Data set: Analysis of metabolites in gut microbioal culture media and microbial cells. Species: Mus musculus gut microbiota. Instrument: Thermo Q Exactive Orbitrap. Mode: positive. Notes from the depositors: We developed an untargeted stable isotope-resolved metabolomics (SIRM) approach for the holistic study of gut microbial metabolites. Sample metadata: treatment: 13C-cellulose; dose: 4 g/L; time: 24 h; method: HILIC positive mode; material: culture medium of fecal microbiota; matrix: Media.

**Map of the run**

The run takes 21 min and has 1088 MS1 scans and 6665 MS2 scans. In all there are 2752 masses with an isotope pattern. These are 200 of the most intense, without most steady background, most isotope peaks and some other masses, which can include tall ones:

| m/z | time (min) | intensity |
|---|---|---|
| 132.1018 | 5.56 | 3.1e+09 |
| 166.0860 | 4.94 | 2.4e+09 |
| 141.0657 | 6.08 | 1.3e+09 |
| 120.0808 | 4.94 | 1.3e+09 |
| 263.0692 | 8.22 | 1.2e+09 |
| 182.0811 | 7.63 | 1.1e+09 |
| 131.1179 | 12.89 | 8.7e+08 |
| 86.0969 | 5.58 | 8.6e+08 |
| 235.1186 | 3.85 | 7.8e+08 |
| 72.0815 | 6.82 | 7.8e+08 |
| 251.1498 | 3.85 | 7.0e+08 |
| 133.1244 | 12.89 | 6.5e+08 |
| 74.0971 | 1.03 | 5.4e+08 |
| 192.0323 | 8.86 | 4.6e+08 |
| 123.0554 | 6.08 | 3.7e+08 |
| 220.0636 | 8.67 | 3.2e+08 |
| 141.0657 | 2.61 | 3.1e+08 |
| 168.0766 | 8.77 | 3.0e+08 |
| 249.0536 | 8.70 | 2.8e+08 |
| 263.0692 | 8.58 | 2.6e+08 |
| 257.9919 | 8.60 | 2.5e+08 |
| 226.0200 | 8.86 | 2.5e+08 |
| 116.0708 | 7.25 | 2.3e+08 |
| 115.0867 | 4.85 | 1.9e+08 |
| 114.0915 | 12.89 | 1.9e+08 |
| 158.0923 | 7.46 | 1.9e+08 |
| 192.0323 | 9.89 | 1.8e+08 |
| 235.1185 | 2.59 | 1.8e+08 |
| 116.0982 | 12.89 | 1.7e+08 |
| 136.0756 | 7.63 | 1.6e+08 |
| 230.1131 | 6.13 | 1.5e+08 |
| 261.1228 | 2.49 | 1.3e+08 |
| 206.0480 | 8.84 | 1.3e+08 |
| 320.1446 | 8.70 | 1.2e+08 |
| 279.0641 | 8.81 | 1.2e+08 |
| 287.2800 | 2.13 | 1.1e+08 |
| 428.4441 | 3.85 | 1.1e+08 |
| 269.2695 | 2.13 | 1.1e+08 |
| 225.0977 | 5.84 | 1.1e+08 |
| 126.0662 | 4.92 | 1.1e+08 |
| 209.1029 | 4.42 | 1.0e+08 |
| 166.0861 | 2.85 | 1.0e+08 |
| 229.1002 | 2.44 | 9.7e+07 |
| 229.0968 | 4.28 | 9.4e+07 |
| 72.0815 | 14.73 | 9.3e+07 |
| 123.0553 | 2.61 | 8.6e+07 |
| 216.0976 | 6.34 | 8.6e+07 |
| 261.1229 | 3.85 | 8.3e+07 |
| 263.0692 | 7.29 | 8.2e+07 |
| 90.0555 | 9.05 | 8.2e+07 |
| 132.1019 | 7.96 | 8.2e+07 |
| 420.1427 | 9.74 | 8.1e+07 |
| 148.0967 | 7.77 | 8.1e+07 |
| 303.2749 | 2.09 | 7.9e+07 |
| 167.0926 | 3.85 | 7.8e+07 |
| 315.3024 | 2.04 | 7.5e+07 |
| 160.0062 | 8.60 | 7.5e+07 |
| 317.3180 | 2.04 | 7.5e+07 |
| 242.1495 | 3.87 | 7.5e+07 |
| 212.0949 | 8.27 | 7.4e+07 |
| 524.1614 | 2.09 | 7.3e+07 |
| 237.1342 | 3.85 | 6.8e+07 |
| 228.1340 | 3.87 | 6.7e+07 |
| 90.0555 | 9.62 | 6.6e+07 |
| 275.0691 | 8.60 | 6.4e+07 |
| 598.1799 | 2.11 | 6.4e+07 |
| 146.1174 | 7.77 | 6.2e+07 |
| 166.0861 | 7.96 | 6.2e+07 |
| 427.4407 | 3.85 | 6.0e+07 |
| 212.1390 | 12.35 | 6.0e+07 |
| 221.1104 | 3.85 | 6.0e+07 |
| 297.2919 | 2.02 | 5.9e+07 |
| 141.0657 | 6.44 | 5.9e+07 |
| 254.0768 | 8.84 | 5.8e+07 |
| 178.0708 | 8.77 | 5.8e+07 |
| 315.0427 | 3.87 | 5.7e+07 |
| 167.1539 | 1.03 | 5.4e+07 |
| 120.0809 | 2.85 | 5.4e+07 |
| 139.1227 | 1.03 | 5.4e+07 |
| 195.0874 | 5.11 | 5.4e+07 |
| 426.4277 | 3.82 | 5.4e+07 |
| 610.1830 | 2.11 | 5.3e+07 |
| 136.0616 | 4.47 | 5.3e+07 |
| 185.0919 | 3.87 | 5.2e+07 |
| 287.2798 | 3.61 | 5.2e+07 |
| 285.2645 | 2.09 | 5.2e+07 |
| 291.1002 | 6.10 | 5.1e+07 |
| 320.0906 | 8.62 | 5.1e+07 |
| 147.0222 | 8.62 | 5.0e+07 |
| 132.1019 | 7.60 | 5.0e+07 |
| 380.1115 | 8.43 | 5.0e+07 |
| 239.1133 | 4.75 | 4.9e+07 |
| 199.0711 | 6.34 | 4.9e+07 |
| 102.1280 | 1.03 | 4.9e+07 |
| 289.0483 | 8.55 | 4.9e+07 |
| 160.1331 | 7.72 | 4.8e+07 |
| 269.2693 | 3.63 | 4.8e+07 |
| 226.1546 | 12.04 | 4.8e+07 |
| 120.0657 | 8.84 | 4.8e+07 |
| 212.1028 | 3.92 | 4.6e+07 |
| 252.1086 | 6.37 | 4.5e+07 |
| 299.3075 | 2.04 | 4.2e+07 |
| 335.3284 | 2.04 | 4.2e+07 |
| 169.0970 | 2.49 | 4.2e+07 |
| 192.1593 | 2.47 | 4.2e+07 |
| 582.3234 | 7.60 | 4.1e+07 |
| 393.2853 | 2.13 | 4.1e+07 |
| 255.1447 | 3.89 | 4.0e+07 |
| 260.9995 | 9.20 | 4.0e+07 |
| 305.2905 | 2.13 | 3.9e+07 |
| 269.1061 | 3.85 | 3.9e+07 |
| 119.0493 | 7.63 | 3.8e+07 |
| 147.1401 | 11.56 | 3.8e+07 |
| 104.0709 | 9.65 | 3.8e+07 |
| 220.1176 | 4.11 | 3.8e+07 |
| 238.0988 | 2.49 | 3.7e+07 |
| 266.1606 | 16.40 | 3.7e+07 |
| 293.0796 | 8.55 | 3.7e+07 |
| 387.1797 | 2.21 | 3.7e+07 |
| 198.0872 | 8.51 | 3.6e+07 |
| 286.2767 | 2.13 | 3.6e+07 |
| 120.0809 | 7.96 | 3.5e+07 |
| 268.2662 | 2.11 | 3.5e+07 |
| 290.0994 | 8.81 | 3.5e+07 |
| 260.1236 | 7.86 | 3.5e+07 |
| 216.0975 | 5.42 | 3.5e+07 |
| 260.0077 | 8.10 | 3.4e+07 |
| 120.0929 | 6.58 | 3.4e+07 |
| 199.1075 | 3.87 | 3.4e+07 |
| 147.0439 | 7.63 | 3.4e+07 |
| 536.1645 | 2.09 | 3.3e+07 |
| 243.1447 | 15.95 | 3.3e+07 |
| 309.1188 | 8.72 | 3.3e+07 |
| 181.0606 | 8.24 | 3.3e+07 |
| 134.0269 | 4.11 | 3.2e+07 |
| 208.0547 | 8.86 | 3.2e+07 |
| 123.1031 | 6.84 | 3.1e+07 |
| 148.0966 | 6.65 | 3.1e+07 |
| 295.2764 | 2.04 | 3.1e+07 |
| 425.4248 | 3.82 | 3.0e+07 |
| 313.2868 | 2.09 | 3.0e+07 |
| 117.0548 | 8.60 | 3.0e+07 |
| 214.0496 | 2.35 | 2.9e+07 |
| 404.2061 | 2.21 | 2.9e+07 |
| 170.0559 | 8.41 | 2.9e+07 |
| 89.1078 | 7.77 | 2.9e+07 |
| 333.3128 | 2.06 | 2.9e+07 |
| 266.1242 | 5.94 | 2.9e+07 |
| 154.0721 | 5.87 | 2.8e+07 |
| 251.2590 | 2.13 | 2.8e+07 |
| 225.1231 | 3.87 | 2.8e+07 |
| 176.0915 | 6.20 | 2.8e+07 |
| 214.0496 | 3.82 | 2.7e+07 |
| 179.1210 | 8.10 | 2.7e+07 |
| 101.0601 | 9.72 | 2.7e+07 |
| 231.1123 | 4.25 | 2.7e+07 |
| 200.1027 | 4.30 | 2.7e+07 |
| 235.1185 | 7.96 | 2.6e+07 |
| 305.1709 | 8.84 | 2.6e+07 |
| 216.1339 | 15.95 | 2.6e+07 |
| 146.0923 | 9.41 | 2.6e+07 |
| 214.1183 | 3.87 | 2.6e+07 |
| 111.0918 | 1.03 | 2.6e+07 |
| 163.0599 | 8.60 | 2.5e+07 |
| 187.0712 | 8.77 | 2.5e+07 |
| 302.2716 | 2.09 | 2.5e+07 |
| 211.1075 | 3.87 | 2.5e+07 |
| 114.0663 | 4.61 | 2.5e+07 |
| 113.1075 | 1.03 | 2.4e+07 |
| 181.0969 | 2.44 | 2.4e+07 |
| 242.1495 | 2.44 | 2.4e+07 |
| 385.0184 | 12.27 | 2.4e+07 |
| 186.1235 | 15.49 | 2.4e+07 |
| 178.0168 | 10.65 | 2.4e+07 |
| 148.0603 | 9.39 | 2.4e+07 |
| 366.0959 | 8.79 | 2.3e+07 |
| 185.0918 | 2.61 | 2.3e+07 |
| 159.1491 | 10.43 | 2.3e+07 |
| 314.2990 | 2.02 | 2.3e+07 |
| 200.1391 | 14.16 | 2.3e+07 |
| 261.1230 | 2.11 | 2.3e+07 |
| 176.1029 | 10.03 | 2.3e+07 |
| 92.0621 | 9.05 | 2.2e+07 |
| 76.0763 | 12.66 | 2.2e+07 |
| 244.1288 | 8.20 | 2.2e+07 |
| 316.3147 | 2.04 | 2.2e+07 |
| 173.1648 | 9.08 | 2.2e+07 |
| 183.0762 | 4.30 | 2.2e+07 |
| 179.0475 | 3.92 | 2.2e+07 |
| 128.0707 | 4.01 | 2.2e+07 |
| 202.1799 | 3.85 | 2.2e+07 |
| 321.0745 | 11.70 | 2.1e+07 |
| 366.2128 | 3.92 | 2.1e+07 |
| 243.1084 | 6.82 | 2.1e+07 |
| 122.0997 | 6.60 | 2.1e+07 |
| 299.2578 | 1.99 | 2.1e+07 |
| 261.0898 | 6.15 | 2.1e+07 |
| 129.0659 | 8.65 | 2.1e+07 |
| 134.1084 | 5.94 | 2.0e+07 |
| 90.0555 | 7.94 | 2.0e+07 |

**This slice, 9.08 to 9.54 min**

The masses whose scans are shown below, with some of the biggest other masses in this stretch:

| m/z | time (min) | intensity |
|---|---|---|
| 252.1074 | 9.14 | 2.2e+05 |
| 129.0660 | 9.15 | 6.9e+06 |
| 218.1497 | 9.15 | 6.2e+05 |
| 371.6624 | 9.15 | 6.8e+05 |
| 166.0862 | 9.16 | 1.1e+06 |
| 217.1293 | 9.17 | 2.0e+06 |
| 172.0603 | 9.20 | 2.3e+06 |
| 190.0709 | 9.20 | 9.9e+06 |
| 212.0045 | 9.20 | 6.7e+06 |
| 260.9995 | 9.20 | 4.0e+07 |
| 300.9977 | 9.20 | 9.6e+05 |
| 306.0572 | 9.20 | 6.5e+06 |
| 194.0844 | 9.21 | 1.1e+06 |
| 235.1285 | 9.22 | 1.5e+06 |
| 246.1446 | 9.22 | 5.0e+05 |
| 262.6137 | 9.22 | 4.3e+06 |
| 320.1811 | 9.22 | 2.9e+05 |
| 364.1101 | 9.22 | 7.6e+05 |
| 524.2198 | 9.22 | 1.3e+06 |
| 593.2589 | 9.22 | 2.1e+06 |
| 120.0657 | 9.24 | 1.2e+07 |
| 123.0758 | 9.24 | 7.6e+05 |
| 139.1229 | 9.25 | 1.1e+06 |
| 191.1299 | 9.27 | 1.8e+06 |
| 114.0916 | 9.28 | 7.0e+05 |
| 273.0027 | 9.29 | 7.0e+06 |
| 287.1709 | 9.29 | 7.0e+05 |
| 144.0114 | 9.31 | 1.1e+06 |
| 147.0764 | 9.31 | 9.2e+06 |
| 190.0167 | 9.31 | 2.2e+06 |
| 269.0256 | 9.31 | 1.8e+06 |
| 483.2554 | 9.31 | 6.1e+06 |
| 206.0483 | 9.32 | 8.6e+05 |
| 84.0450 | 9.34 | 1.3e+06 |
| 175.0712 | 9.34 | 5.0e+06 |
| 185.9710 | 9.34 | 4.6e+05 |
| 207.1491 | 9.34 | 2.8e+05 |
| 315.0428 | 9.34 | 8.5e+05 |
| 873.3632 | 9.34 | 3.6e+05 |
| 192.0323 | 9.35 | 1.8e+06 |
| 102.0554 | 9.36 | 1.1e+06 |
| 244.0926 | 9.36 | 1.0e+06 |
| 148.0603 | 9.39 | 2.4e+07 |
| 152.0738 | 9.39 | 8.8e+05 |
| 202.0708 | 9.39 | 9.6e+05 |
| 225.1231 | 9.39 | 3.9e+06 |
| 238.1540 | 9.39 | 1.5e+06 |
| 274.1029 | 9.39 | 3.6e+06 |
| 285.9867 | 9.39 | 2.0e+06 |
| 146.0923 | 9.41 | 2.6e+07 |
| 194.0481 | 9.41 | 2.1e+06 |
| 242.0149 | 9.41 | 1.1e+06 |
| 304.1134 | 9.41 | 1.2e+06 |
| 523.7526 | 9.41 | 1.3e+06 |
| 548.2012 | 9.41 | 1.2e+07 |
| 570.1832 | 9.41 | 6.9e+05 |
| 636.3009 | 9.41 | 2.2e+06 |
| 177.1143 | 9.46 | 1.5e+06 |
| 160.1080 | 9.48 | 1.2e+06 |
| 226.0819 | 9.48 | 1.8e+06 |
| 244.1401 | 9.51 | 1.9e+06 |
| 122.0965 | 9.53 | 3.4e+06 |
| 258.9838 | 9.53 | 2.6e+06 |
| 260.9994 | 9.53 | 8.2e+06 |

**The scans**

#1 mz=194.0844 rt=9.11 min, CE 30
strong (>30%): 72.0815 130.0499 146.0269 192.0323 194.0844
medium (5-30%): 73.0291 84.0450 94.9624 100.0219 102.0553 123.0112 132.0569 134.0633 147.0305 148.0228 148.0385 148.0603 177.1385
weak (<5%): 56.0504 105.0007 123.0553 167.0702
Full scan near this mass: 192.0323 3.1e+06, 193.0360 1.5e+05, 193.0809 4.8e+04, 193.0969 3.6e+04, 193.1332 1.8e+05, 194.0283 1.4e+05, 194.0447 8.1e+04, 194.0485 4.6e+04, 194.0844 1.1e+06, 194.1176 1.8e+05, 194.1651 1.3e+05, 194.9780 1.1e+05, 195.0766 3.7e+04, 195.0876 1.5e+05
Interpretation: Best ion formula, uncertain: C7H16NO3S+.
Fragment ions:
- 194.0844 = C7H16NO3S+ (precursor)
- 146.0269 = C5H8NO2S+
- 134.0633 = C5H12NOS+ (loss of C2H4O2)
- 130.0499 = C5H8NO3+
- 123.0112 = C3H7O3S+ (loss of C4H9N)
- 105.0007 = C3H5O2S+ (loss of C4H11NO)
- 102.0553 = C4H8NO2+ (loss of C3H8OS)
- 100.0219 = C4H6NS+
- 84.0450 = C4H6NO+
- 73.0291 = C3H5O2+ (loss of C4H11NOS)
- 72.0815 = C4H10N+ (loss of C3H6O3S)
- 56.0504 = C3H6N+ (loss of C4H10O3S)
Chance of each structure for C7H17NO4S [M+H-H2O]+:
- 3-[2-hydroxypropyl(methyl)amino]propane-1-sulfonic acid, CC(O)CN(C)CCCS(=O)(=O)O, p=14%
- C[N+](C)(CCO)CCCS(=O)(=O)[O-], p=3%
- none of these, p=83%

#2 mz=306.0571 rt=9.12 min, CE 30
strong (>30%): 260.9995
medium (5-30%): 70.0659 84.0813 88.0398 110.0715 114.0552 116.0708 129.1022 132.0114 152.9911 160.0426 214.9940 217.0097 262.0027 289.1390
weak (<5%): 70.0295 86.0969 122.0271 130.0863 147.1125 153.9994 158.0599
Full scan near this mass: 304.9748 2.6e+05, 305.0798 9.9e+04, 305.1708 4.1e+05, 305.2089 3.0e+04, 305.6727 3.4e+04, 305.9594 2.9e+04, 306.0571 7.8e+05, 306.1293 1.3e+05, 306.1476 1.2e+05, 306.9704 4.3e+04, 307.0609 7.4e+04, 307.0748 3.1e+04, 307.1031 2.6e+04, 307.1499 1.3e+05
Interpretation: Candidate ion formulas, none certain: C10H16N3O4S2+ 0.25. Neutral losses: C2H7N to 260.9995, C3H9NO2 to 214.9940. By mass alone: 116.0708 C5H10NO2+, 114.0552 C5H8NO2+, 88.0398 C3H6NO2+, 84.0813 C5H10N+, 70.0659 C4H8N+.

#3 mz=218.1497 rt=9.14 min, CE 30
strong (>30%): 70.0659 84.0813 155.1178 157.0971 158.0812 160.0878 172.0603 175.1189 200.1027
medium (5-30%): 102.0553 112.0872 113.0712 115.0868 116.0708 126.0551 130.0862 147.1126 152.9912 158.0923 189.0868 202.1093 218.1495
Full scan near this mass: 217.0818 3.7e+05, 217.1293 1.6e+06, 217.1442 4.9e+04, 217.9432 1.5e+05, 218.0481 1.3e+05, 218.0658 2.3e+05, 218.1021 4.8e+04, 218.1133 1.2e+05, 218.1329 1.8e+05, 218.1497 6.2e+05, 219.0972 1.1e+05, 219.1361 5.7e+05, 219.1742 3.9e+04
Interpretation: Composition C9H20N3O3+; not identified further.
Fragment ions:
- 218.1495 = C9H20N3O3+ (precursor)
- 158.0923 = C6H12N3O2+ (loss of C3H8O)
- 158.0812 = C7H12NO3+ (loss of C2H8N2)
- 157.0971 = C7H13N2O2+ (loss of C2H7NO)
- 155.1178 = C8H15N2O+ (loss of CH5NO2)
- 147.1126 = C6H15N2O2+ (loss of C3H5NO)
- 130.0862 = C6H12NO2+ (loss of C3H8N2O)
- 126.0551 = C6H8NO2+
- 116.0708 = C5H10NO2+ (loss of C4H10N2O)
- 115.0868 = C5H11N2O+ (loss of C4H9NO2)
- 113.0712 = C5H9N2O+ (loss of C4H11NO2)
- 112.0872 = C5H10N3+ (loss of C4H10O3)
- 102.0553 = C4H8NO2+ (loss of C5H12N2O)
- 84.0813 = C5H10N+ (loss of C4H10N2O3)
- 70.0659 = C4H8N+ (loss of C5H12N2O3)

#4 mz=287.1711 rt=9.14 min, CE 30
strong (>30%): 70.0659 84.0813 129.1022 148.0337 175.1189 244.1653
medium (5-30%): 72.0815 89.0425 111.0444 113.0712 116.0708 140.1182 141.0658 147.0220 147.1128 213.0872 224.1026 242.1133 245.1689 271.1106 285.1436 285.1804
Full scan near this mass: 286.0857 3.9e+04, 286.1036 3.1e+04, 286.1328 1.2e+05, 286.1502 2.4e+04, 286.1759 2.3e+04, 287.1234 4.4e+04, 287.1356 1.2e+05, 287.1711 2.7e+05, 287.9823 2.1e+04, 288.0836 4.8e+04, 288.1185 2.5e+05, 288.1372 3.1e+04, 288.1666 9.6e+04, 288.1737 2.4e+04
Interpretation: C12H23N4O4+; most likely C12H22N4O4 as [M+H]+. No structure assigned.
Fragment ions:
- 244.1653 = C11H22N3O3+ (loss of HNCO)
- 242.1133 = C10H16N3O4+ (loss of C2H7N)
- 224.1026 = C10H14N3O3+
- 213.0872 = C9H13N2O4+ (loss of C3H10N2)
- 175.1189 = C6H15N4O2+ (loss of C6H8O2)
- 147.1128 = C6H15N2O2+ (loss of C6H8N2O2)
- 141.0658 = C6H9N2O2+ (loss of C6H14N2O2)
- 140.1182 = C7H14N3+ (loss of C5H9NO4)
- 129.1022 = C6H13N2O+ (loss of C6H10N2O3)
- 116.0708 = C5H10NO2+ (loss of C7H13N3O2)
- 113.0712 = C5H9N2O+ (loss of C7H14N2O3)
- 111.0444 = C6H7O2+ (loss of C6H16N4O2)
- 84.0813 = C5H10N+
- 72.0815 = C4H10N+
- 70.0659 = C4H8N+
Chance of each structure for C12H22N4O4 [M+H]+:
- NCCCCC(NC(=O)C1CCCN1C(N)=O)C(=O)O (in silico), p=16%
- none of these, p=84%

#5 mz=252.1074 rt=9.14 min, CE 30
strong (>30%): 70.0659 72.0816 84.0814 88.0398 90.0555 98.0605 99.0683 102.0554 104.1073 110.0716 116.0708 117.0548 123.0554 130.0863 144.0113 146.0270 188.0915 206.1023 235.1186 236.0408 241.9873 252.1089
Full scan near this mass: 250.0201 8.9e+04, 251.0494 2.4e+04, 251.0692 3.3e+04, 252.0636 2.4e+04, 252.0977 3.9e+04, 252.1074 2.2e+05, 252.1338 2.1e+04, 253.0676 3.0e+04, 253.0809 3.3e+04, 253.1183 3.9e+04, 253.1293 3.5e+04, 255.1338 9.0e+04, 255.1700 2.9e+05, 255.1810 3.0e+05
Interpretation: Best ion formula, uncertain: C9H18NO7+. This spectrum alone may not be enough to confirm it.
Fragment ions:
- 252.1089 = C9H18NO7+ (precursor)
- 206.1023 = C8H16NO5+ (loss of CH2O2)
- 188.0915 = C8H14NO4+ (loss of CH2O2 + H2O)
- 130.0863 = C6H12NO2+ (loss of C3H6O5)
- 117.0548 = C5H9O3+ (loss of C4H9NO4)
- 116.0708 = C5H10NO2+ (loss of C4H8O5)
- 104.1073 = C5H14NO+ (loss of C4H4O6)
- 102.0554 = C4H8NO2+ (loss of C5H10O5)
- 98.0605 = C5H8NO+ (loss of C4H10O6)
- 90.0555 = C3H8NO2+ (loss of C6H10O5)
- 88.0398 = C3H6NO2+ (loss of C6H12O5)
- 84.0814 = C5H10N+ (loss of C4H8O7)
- 72.0816 = C4H10N+ (loss of C5H8O7)
- 70.0659 = C4H8N+ (loss of C5H10O7)
Chance of each structure for C9H17NO7 [M+H]+:
- CC(NC(C=O)C(O)C(O)C(O)CO)C(=O)O, p=21%
- N-(1-deoxy-fructopyranos-1-yl)-alanine betaine, CC(NCC1(O)OCC(O)C(O)C1O)C(=O)O, p=9%
- N-(1-Deoxy-1-fructosyl)alanine, CC(NCC1(O)OC(CO)C(O)C1O)C(=O)O, p=7%
- none of these, p=63%

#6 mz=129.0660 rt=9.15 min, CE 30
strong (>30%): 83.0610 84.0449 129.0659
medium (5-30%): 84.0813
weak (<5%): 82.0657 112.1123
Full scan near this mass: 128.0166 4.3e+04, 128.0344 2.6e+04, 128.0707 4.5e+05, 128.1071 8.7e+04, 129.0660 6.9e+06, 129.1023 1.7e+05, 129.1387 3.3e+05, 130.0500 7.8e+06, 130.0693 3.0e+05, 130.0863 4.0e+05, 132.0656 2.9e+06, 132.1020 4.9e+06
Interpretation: Composition C5H9N2O2+; not identified further. Class: Carboxylic acids and derivatives.
Fragment ions:
- 129.0659 = C5H9N2O2+ (precursor)
- 84.0449 = C4H6NO+ (loss of CH3NO)
- 83.0610 = C4H7N2+ (loss of CH2O2)

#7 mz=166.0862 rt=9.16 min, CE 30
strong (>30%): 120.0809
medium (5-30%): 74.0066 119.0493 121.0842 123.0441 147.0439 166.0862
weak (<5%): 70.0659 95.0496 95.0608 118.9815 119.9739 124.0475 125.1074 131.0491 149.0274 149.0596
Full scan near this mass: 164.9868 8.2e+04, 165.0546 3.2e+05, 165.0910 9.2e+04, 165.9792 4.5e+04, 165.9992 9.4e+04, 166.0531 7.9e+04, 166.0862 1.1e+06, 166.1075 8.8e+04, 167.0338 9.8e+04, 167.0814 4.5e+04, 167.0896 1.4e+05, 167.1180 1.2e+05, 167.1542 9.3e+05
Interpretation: Likely Phenylalanine, NC(Cc1ccccc1)C(=O)O (C9H11NO2, [M+H]+). Class: Carboxylic acids and derivatives.
Fragment ions:
- 166.0862 = C9H12NO2+ (precursor)
- 123.0441 = C7H7O2+ (loss of C2H5N)
- 120.0809 = C8H10N+ phenylalanine immonium
- 119.0493 = C8H7O+ (loss of CH5NO)
Chance of each structure for C9H11NO2 [M+H]+:
- Phenylalanine, NC(Cc1ccccc1)C(=O)O, p=88%
- none of these, p=12%

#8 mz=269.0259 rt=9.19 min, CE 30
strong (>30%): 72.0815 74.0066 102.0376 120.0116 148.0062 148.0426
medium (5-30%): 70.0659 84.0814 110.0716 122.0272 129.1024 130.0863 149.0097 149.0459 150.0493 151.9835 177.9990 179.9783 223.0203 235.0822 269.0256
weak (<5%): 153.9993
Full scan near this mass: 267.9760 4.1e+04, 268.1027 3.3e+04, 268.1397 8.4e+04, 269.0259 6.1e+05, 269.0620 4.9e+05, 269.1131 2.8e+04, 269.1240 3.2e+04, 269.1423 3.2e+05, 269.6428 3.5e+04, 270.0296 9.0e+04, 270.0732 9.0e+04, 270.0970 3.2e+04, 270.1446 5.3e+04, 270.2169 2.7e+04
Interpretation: Best ion formula, uncertain: C7H13N2O5S2+. A better scan would help confirm this. The spectrum may be mixed.
Fragment ions:
- 269.0256 = C7H13N2O5S2+ (precursor)
- 223.0203 = C6H11N2O3S2+ (loss of CH2O2)
- 179.9783 = C4H6NO3S2+ (loss of C3H7NO2)
- 177.9990 = C5H8NO2S2+ (loss of C2H5NO3)
- 153.9993 = C3H8NO2S2+ (loss of C4H5NO3)
- 151.9835 = C3H6NO2S2+ (loss of C4H7NO3)
- 148.0426 = C5H10NO2S+ (loss of C2H3NO3S)
- 148.0062 = C4H6NO3S+ (loss of C3H7NO2S)
- 130.0863 = C6H12NO2+ (loss of CHNO3S2)
- 129.1024 = C6H13N2O+ (loss of CO4S2)
- 122.0272 = C3H8NO2S+ (loss of C4H5NO3S)
- 120.0116 = C3H6NO2S+ (loss of C4H7NO3S)
- 102.0376 = C4H8NS+ (loss of C3H5NO5S)
- 84.0814 = C5H10N+ (loss of C2H3NO5S2)
- 74.0066 = C2H4NS+ (loss of C5H9NO5S)
- 72.0815 = C4H10N+ (loss of C3H3NO5S2)
- 70.0659 = C4H8N+ (loss of C3H5NO5S2)
Chance of each structure for C7H12N2O5S2 [M+H]+:
- NC(CSSC(C=O)C(N)C(=O)O)C(=O)O, p=11%
- NC(CSSCC(N)(C=O)C(=O)O)C(=O)O, p=5%
- none of these, p=84%

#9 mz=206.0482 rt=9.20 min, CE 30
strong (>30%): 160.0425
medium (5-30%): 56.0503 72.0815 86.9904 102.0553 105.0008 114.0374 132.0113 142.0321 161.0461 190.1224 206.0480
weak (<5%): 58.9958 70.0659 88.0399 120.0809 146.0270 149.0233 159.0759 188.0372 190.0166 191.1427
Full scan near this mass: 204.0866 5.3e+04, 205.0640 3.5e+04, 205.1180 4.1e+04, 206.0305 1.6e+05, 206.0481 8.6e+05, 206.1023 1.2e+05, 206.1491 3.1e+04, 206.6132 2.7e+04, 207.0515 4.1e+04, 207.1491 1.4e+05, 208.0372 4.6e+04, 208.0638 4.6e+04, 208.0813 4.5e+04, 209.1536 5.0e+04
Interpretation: C7H12NO4S+; most likely C7H11NO4S as [M+H]+. No structure assigned.
Fragment ions:
- 206.0480 = C7H12NO4S+ (precursor)
- 190.0166 = C6H8NO4S+ (loss of CH4)
- 188.0372 = C7H10NO3S+ (loss of H2O)
- 160.0425 = C6H10NO2S+ (loss of CH2O2)
- 142.0321 = C6H8NOS+ (loss of CH2O2 + H2O)
- 132.0113 = C4H6NO2S+ (loss of C3H6O2)
- 114.0374 = C5H8NS+ (loss of C2H4O4)
- 105.0008 = C3H5O2S+ (loss of C4H7NO2)
- 102.0553 = C4H8NO2+ (loss of C3H4O2S)
- 86.9904 = C3H3OS+ (loss of C4H9NO3)
- 72.0815 = C4H10N+ (loss of C3H2O4S)
- 56.0503 = C3H6N+ (loss of C4H6O4S)

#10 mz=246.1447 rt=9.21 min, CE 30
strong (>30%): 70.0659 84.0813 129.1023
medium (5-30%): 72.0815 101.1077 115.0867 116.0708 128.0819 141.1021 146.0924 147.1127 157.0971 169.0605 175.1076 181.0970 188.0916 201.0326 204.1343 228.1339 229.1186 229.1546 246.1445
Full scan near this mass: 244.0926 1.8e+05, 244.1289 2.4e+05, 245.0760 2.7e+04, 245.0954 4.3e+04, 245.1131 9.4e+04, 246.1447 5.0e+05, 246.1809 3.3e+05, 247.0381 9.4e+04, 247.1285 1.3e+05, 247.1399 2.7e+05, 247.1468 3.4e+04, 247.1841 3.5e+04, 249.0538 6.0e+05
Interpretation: C10H20N3O4+; most likely C10H19N3O4 as [M+H]+. No structure assigned.
Fragment ions:
- 246.1445 = C10H20N3O4+ (precursor)
- 229.1186 = C10H17N2O4+ (loss of NH3)
- 228.1339 = C10H18N3O3+ (loss of H2O)
- 204.1343 = C8H18N3O3+ (loss of C2H2O)
- 188.0916 = C8H14NO4+ (loss of C2H6N2)
- 181.0970 = C9H13N2O2+
- 175.1076 = C7H15N2O3+ (loss of C3H5NO)
- 169.0605 = C7H9N2O3+
- 157.0971 = C7H13N2O2+ (loss of C3H7NO2)
- 147.1127 = C6H15N2O2+ (loss of C4H5NO2)
- 146.0924 = C5H12N3O2+ (loss of C5H8O2)
- 141.1021 = C7H13N2O+ (loss of C3H7NO3)
- 129.1023 = C6H13N2O+ (loss of C4H7NO3)
- 128.0819 = C5H10N3O+ (loss of C5H10O3)
- 116.0708 = C5H10NO2+ (loss of C5H10N2O2)
- 115.0867 = C5H11N2O+ (loss of C5H9NO3)
- 101.1077 = C5H13N2+ (loss of C5H7NO4)
- 84.0813 = C5H10N+ (loss of C5H10N2O4)
- 72.0815 = C4H10N+ (loss of C6H10N2O4)
- 70.0659 = C4H8N+ (loss of C6H12N2O4)

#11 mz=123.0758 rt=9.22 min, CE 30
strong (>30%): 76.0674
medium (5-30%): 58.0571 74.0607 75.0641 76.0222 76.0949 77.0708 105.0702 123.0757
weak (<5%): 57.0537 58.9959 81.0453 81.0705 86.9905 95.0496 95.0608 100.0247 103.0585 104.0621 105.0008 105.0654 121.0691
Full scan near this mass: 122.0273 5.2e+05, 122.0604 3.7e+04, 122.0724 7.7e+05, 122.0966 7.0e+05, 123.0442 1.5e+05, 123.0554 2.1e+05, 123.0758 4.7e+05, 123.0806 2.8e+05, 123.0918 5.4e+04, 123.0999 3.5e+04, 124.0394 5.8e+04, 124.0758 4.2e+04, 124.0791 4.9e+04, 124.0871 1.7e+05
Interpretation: By mass alone: 74.0607 C3H8NO+. The spectrum may be mixed.

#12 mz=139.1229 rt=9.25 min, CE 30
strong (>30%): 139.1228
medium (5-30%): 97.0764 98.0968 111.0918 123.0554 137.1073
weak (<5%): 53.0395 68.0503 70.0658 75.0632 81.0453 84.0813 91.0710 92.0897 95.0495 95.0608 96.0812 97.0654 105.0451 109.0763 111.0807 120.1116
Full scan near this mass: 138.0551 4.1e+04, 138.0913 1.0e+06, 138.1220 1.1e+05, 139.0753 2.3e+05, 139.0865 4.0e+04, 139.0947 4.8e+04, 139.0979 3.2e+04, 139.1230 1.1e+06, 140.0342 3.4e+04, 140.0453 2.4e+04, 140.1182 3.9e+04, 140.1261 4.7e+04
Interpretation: Best ion formula, uncertain: C8H15N2+.

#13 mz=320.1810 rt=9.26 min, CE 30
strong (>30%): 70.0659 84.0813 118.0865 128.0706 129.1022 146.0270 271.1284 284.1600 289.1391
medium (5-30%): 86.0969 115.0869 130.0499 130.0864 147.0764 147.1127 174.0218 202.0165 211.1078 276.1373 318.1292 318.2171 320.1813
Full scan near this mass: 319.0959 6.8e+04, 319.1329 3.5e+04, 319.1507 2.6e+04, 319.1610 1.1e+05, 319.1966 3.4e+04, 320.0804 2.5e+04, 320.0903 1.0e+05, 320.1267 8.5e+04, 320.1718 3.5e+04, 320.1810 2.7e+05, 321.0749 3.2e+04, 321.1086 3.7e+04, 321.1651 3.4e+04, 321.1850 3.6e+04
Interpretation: Best ion formula, uncertain: C13H26N3O6+.
Fragment ions:
- 320.1813 = C13H26N3O6+ (precursor)
- 289.1391 = C12H21N2O6+ (loss of CH5N)
- 284.1600 = C13H22N3O4+ (loss of 2 H2O)
- 271.1284 = C12H19N2O5+
- 211.1078 = C10H15N2O3+
- 147.1127 = C6H15N2O2+ (loss of C7H11NO4)
- 147.0764 = C5H11N2O3+ (loss of C8H15NO3)
- 130.0864 = C6H12NO2+ (loss of C7H14N2O4)
- 130.0499 = C5H8NO3+ (loss of C8H18N2O3)
- 129.1022 = C6H13N2O+ (loss of C7H13NO5)
- 128.0706 = C6H10NO2+ (loss of C7H16N2O4)
- 118.0865 = C5H12NO2+
- 115.0869 = C5H11N2O+
- 86.0969 = C5H12N+
- 84.0813 = C5H10N+
- 70.0659 = C4H8N+

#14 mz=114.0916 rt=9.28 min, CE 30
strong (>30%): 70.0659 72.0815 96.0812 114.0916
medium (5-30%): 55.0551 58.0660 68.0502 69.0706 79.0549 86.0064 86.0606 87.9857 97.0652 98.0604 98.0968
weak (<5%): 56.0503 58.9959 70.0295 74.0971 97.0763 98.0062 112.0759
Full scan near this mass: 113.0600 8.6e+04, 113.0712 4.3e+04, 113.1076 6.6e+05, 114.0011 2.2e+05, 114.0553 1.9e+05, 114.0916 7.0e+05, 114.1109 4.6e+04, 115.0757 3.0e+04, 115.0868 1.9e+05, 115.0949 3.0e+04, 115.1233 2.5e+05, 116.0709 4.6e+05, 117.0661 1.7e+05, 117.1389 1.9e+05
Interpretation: Composition C6H12NO+; not identified further.
Fragment ions:
- 114.0916 = C6H12NO+ (precursor)
- 98.0604 = C5H8NO+ (loss of CH4)
- 97.0652 = C6H9O+ (loss of NH3)
- 96.0812 = C6H10N+ (loss of H2O)
- 86.0606 = C4H8NO+ (loss of C2H4)
- 79.0549 = C6H7+ (loss of H2O + NH3)
- 72.0815 = C4H10N+ (loss of C2H2O)
- 70.0659 = C4H8N+ (loss of C2H4O)
- 70.0295 = C3H4NO+ (loss of C3H8)
- 69.0706 = C5H9+ (loss of CH3NO)
- 68.0502 = C4H6N+ (loss of C2H6O)
- 58.0660 = C3H8N+ (loss of C3H4O)
- 56.0503 = C3H6N+ (loss of C3H6O)
- 55.0551 = C4H7+ (loss of C2H5NO)

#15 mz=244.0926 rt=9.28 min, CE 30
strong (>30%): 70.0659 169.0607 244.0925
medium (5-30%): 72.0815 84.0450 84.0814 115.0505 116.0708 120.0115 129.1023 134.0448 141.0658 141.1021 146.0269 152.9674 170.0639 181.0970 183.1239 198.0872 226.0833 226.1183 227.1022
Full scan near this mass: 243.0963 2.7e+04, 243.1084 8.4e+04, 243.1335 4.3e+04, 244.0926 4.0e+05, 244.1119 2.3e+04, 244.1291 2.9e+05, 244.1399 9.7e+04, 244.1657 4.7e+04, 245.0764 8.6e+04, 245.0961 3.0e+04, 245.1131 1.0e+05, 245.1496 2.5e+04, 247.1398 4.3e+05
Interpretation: Composition C9H14N3O5+; not identified further.
Fragment ions:
- 244.0925 = C9H14N3O5+ (precursor)
- 226.0833 = C9H12N3O4+ (loss of H2O)
- 198.0872 = C8H12N3O3+ (loss of CH2O2)
- 169.0607 = C7H9N2O3+ (loss of C2H5NO2)
- 141.1021 = C7H13N2O+ (loss of C2HNO4)
- 141.0658 = C6H9N2O2+ (loss of C3H5NO3)
- 134.0448 = C4H8NO4+ (loss of C5H6N2O)
- 129.1023 = C6H13N2O+ (loss of C3HNO4)
- 116.0708 = C5H10NO2+ (loss of C4H4N2O3)
- 115.0505 = C4H7N2O2+ (loss of C5H7NO3)
- 84.0814 = C5H10N+ (loss of C4H4N2O5)
- 84.0450 = C4H6NO+ (loss of C5H8N2O4)
- 72.0815 = C4H10N+ (loss of C5H4N2O5)
- 70.0659 = C4H8N+ (loss of C5H6N2O5)

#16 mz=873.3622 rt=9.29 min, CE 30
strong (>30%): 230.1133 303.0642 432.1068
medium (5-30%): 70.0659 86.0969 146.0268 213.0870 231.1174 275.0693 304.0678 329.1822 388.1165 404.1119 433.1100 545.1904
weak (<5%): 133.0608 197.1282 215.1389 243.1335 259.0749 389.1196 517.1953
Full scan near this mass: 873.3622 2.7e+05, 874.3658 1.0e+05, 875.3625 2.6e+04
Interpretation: By mass alone: 86.0969 C5H12N+, 70.0659 C4H8N+. Commonly read as 70.0659 (proline immonium), though other structures fit.

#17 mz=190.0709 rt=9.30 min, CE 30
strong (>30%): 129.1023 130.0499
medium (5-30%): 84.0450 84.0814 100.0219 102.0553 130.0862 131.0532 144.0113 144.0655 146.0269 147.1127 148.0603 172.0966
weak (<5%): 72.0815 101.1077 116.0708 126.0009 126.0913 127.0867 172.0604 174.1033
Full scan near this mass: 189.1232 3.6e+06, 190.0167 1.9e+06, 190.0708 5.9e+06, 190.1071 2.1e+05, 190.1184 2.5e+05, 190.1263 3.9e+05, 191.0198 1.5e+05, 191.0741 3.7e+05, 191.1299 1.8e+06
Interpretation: C7H12NO5+; most likely C7H11NO5 as [M+H]+. No structure assigned.
Fragment ions:
- 148.0603 = C5H10NO4+ (loss of C2H2O)
- 144.0655 = C6H10NO3+ (loss of CH2O2)
- 130.0499 = C5H8NO3+ (loss of C2H4O2)
- 116.0708 = C5H10NO2+ (loss of C2H2O3)
- 102.0553 = C4H8NO2+ (loss of C3H4O3)
- 84.0814 = C5H10N+ (loss of C2H2O5)
- 84.0450 = C4H6NO+ (loss of C3H6O4)
Chance of each structure for C7H11NO5 [M+H]+:
- N-acetyl-dl-glutamic acid, CC(=O)NC(CCC(=O)O)C(=O)O, p=49%
- none of these, p=51%

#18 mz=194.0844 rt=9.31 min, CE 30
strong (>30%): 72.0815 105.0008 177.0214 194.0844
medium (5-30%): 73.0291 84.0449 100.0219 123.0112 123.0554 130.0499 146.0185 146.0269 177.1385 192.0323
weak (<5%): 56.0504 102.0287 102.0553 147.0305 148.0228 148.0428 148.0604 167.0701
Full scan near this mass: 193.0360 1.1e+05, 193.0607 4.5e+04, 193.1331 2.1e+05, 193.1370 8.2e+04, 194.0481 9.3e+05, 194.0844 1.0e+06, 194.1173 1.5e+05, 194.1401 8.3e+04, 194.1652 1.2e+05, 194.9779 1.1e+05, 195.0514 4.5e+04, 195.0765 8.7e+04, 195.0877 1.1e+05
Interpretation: Composition C7H16NO3S+; not identified further. Another ion of the same compound would help confirm this.
Fragment ions:
- 194.0844 = C7H16NO3S+ (precursor)
- 148.0428 = C5H10NO2S+ (loss of C2H6O)
- 146.0269 = C5H8NO2S+
- 130.0499 = C5H8NO3+
- 123.0112 = C3H7O3S+ (loss of C4H9N)
- 105.0008 = C3H5O2S+ (loss of C4H11NO)
- 102.0553 = C4H8NO2+ (loss of C3H8OS)
- 100.0219 = C4H6NS+
- 84.0449 = C4H6NO+
- 73.0291 = C3H5O2+ (loss of C4H11NOS)
- 72.0815 = C4H10N+ (loss of C3H6O3S)
- 56.0504 = C3H6N+ (loss of C4H10O3S)

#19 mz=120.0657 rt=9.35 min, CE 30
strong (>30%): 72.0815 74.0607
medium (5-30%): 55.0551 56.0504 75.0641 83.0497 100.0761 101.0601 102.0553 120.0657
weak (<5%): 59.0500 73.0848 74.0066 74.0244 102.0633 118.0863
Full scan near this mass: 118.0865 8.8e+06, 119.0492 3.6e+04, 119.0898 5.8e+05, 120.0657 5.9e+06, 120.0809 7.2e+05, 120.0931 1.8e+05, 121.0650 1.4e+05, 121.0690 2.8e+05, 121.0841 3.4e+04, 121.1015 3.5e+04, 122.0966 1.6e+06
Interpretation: Composition C4H10NO3+; not identified further. Another ion of the same compound would help confirm this.
Fragment ions:
- 120.0657 = C4H10NO3+ (precursor)
- 102.0553 = C4H8NO2+ (loss of H2O)
- 74.0607 = C3H8NO+ (loss of CH2O2)
- 56.0504 = C3H6N+ (loss of CH2O2 + H2O)

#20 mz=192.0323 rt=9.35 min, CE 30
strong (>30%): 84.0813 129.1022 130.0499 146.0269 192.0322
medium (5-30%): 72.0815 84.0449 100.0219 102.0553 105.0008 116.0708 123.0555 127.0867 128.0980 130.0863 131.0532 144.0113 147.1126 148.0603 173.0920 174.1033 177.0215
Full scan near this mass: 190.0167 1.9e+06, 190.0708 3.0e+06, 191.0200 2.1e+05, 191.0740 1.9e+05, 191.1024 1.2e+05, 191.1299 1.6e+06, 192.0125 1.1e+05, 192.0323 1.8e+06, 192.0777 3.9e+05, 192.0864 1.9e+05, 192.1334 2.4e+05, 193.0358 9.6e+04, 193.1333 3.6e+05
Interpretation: C6H10NO4S+; most likely C6H9NO4S as [M+H]+. No structure assigned.
Fragment ions:
- 192.0322 = C6H10NO4S+ (precursor)
- 148.0603 = C5H10NO4+ (loss of CS)
- 146.0269 = C5H8NO2S+ (loss of CH2O2)
- 144.0113 = C5H6NO2S+ (loss of CH4O2)
- 130.0499 = C5H8NO3+ (loss of CH2OS)
- 116.0708 = C5H10NO2+ (loss of CO2S)
- 105.0008 = C3H5O2S+ (loss of C3H5NO2)
- 102.0553 = C4H8NO2+ (loss of C2H2O2S)
- 100.0219 = C4H6NS+ (loss of C2H4O4)
- 84.0813 = C5H10N+ (loss of CO4S)
- 84.0449 = C4H6NO+ (loss of C2H4O3S)
- 72.0815 = C4H10N+ (loss of C2O4S)
Chance of each structure for C6H9NO4S [M+H]+:
- thiomorpholine-2,5-dicarboxylic acid, O=C(O)C1CSC(C(=O)O)CN1, p=34%
- 2-methyl-1,3-thiazolidine-2,4-dicarboxylic acid, CC1(C(=O)O)NC(C(=O)O)CS1, p=19%
- thiomorpholine-3,5-dicarboxylic acid, O=C(O)C1CSCC(C(=O)O)N1, p=9%
- none of these, p=38%

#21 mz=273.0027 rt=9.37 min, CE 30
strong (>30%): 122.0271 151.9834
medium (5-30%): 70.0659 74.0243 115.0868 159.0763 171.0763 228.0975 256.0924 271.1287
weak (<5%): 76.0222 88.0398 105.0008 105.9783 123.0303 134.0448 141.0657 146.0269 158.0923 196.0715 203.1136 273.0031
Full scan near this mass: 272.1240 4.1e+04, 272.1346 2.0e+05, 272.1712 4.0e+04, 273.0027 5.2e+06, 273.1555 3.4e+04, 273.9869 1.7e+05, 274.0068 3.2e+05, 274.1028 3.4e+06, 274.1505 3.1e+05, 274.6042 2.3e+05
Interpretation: C6H13N2O4S3+; most likely C6H12N2O4S3 as [M+H]+. No structure assigned.
Fragment ions:
- 273.0031 = C6H13N2O4S3+ (precursor)
- 151.9834 = C3H6NO2S2+ (loss of C3H7NO2S)
- 134.0448 = C4H8NO4+ (loss of C2H5NS3)
- 122.0271 = C3H8NO2S+ (loss of C3H5NO2S2)
- 115.0868 = C5H11N2O+ (loss of CH2O3S3)
- 105.0008 = C3H5O2S+ (loss of C3H8N2O2S2)
- 74.0243 = C2H4NO2+ (loss of C4H9NO2S3)
- 70.0659 = C4H8N+
Chance of each structure for C6H12N2O4S3 [M+H]+:
- Bis(2-amino-2-carboxyethyl)trisulfide, NC(CSSSCC(N)C(=O)O)C(=O)O, p=48%
- NC(CSSC(S)C(N)C(=O)O)C(=O)O, p=3%
- NC(CSSCC(N)(S)C(=O)O)C(=O)O, p=3%
- none of these, p=46%

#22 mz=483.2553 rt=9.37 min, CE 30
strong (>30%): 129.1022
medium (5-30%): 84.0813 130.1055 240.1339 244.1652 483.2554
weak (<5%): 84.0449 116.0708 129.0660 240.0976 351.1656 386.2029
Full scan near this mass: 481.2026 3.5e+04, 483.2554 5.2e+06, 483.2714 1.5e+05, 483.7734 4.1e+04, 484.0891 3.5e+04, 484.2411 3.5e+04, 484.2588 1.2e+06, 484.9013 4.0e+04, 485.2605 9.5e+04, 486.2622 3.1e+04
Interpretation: C21H35N6O7+; most likely C21H34N6O7 as [M+H]+. No structure assigned.
Fragment ions:
- 483.2554 = C21H35N6O7+ (precursor)
- 244.1652 = C11H22N3O3+
- 240.1339 = C11H18N3O3+
- 129.1022 = C6H13N2O+
- 116.0708 = C5H10NO2+
- 84.0813 = C5H10N+
Chance of each structure for C21H34N6O7 [M+H]+:
- NCCCCC(NC(=O)C(CCC(N)=O)NC(=O)C1CCC(=O)N1)C(=O)N1CCCC1C(=O)O (in silico), p=20%
- none of these, p=80%

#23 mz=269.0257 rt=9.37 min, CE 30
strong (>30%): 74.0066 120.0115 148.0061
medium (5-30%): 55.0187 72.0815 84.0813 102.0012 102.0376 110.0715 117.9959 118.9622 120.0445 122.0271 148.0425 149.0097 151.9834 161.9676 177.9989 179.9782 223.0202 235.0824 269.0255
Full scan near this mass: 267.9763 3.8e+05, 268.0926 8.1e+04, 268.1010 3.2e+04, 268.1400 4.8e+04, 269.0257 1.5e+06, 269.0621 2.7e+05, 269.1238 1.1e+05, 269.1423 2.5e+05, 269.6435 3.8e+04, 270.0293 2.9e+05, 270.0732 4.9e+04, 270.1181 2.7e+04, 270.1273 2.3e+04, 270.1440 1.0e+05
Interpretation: C7H13N2O5S2+; most likely C7H12N2O5S2 as [M+H]+. No structure assigned.
Fragment ions:
- 269.0255 = C7H13N2O5S2+ (precursor)
- 223.0202 = C6H11N2O3S2+ (loss of CH2O2)
- 179.9782 = C4H6NO3S2+ (loss of C3H7NO2)
- 177.9989 = C5H8NO2S2+ (loss of C2H5NO3)
- 161.9676 = C4H4NO2S2+ (loss of C3H9NO3)
- 151.9834 = C3H6NO2S2+ (loss of C4H7NO3)
- 148.0425 = C5H10NO2S+ (loss of C2H3NO3S)
- 148.0061 = C4H6NO3S+ (loss of C3H7NO2S)
- 122.0271 = C3H8NO2S+ (loss of C4H5NO3S)
- 120.0445 = C7H6NO+
- 120.0115 = C3H6NO2S+ (loss of C4H7NO3S)
- 118.9622 = C3H3OS2+ (loss of C4H10N2O4)
- 117.9959 = C3H4NO2S+ (loss of C4H9NO3S)
- 102.0376 = C4H8NS+ (loss of C3H5NO5S)
- 102.0012 = C3H4NOS+ (loss of C4H9NO4S)
- 84.0813 = C5H10N+ (loss of C2H3NO5S2)
- 74.0066 = C2H4NS+ (loss of C5H9NO5S)
- 72.0815 = C4H10N+ (loss of C3H3NO5S2)
- 55.0187 = C3H3O+
Chance of each structure for C7H12N2O5S2 [M+H]+:
- NC(CSSCC(NC=O)C(=O)O)C(=O)O (in silico), p=16%
- none of these, p=84%

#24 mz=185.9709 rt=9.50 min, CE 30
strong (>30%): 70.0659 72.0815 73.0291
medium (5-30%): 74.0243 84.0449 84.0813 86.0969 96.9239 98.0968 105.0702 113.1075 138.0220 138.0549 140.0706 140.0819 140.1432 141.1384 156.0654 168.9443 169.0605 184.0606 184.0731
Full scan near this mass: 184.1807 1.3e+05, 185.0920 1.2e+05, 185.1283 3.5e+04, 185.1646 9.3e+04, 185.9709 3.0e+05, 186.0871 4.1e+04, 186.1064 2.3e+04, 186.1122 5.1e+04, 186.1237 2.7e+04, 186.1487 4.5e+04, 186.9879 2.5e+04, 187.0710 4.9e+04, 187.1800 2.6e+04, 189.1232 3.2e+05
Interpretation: No confident match or formula.

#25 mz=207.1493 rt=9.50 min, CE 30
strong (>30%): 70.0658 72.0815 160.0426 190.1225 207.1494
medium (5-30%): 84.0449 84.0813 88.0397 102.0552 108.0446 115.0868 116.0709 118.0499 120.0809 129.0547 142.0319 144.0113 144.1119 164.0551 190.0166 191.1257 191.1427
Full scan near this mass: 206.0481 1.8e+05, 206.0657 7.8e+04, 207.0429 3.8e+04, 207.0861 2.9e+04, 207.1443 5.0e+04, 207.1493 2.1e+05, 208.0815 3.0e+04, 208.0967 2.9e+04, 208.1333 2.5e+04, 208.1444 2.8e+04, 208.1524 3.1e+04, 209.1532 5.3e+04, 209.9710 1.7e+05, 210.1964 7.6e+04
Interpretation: C12H19N2O+; most likely C12H18N2O as [M+H]+. No structure assigned.
Fragment ions:
- 207.1494 = C12H19N2O+ (precursor)
- 190.1225 = C12H16NO+ (loss of NH3)
- 120.0809 = C8H10N+ (loss of C4H9NO)
- 115.0868 = C5H11N2O+ (loss of C7H8)
- 108.0446 = C6H6NO+ (loss of C6H13N)
- 84.0813 = C5H10N+ (loss of C7H9NO)
- 84.0449 = C4H6NO+ (loss of C8H13N)
- 72.0815 = C4H10N+ (loss of C8H9NO)
- 70.0658 = C4H8N+ (loss of C8H11NO)
Chance of each structure for C12H18N2O [M+H]+:
- N-(4-aminobutyl)-2-phenylacetamide, NCCCCNC(=O)Cc1ccccc1 (in silico), p=16%
- none of these, p=84%

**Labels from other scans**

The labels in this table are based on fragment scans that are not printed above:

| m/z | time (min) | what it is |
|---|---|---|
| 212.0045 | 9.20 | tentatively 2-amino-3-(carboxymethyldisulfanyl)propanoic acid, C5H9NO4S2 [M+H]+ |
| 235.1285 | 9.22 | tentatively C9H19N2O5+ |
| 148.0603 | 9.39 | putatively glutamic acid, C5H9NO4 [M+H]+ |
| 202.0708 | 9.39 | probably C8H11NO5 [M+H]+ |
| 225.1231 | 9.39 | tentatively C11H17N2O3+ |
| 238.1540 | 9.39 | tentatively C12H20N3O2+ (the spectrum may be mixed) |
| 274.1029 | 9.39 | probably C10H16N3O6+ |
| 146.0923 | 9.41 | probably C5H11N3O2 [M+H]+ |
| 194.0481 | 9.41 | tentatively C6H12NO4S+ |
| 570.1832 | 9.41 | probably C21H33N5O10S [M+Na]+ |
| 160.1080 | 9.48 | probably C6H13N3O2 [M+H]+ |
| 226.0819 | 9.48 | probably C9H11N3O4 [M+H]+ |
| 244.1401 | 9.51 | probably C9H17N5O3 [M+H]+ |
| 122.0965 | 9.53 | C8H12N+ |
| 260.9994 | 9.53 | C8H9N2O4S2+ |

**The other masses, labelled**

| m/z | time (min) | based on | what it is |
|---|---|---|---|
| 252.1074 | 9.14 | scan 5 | tentatively C9H18NO7+ |
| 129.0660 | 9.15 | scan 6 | C5H9N2O2+ |
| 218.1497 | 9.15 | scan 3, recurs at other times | C9H20N3O3+ (perhaps background, or a peak's tail) |
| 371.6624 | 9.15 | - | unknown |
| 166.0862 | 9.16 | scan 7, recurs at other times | likely Phenylalanine, C9H11NO2 [M+H]+ (perhaps background, or a peak's tail) |
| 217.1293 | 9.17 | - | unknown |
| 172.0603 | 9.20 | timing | probably [M+H-H2O]+ of the molecule that gives 190.0709 (C7H11NO5) |
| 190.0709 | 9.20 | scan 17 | probably C7H11NO5 [M+H]+ |
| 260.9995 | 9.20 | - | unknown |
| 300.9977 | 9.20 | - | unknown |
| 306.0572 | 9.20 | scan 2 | unknown |
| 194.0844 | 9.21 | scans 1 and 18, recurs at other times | tentatively C7H16NO3S+ (perhaps background, or a peak's tail) |
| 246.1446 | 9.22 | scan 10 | probably C10H19N3O4 [M+H]+ |
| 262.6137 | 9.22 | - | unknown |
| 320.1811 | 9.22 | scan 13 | tentatively C13H26N3O6+ |
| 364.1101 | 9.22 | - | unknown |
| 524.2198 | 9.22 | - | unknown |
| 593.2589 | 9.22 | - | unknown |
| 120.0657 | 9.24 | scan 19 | probably C4H10NO3+ |
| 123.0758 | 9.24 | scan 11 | unknown |
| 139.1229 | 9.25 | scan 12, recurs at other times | tentatively C8H15N2+ (perhaps background, or a peak's tail) |
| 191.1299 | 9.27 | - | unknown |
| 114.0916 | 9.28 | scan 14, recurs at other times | C6H12NO+ (perhaps background, or a peak's tail) |
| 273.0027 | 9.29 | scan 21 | probably C6H12N2O4S3 [M+H]+ |
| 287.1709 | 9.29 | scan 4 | probably C12H22N4O4 [M+H]+ |
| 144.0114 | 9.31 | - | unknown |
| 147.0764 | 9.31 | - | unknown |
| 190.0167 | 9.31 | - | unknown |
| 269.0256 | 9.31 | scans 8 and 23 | probably C7H12N2O5S2 [M+H]+ |
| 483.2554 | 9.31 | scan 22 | probably C21H34N6O7 [M+H]+ |
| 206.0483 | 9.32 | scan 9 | probably C7H11NO4S [M+H]+ |
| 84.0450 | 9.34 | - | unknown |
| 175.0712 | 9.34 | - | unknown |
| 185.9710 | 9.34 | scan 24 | unknown |
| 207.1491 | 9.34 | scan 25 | probably C12H18N2O [M+H]+ |
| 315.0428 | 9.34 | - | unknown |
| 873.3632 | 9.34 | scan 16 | unknown |
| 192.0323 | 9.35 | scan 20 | probably C6H9NO4S [M+H]+ |
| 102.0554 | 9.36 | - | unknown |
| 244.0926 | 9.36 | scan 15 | C9H14N3O5+ |
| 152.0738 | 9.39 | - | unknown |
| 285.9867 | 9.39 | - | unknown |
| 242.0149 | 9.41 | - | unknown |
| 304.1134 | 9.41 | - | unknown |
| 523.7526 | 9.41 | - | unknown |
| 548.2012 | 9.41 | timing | probably [M+H]+ of the molecule that gives 570.1832 (C21H33N5O10S) |
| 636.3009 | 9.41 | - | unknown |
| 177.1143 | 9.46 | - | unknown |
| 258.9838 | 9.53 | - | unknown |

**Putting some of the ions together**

- At 9.20 min, 2 masses probably come from one molecule, C7H11NO5: 190.0709 [M+H]+ and 172.0603 [M+H-H2O]+.
- At 9.41 min, 2 masses probably come from one molecule, C21H33N5O10S: 570.1832 [M+Na]+ and 548.2012 [M+H]+.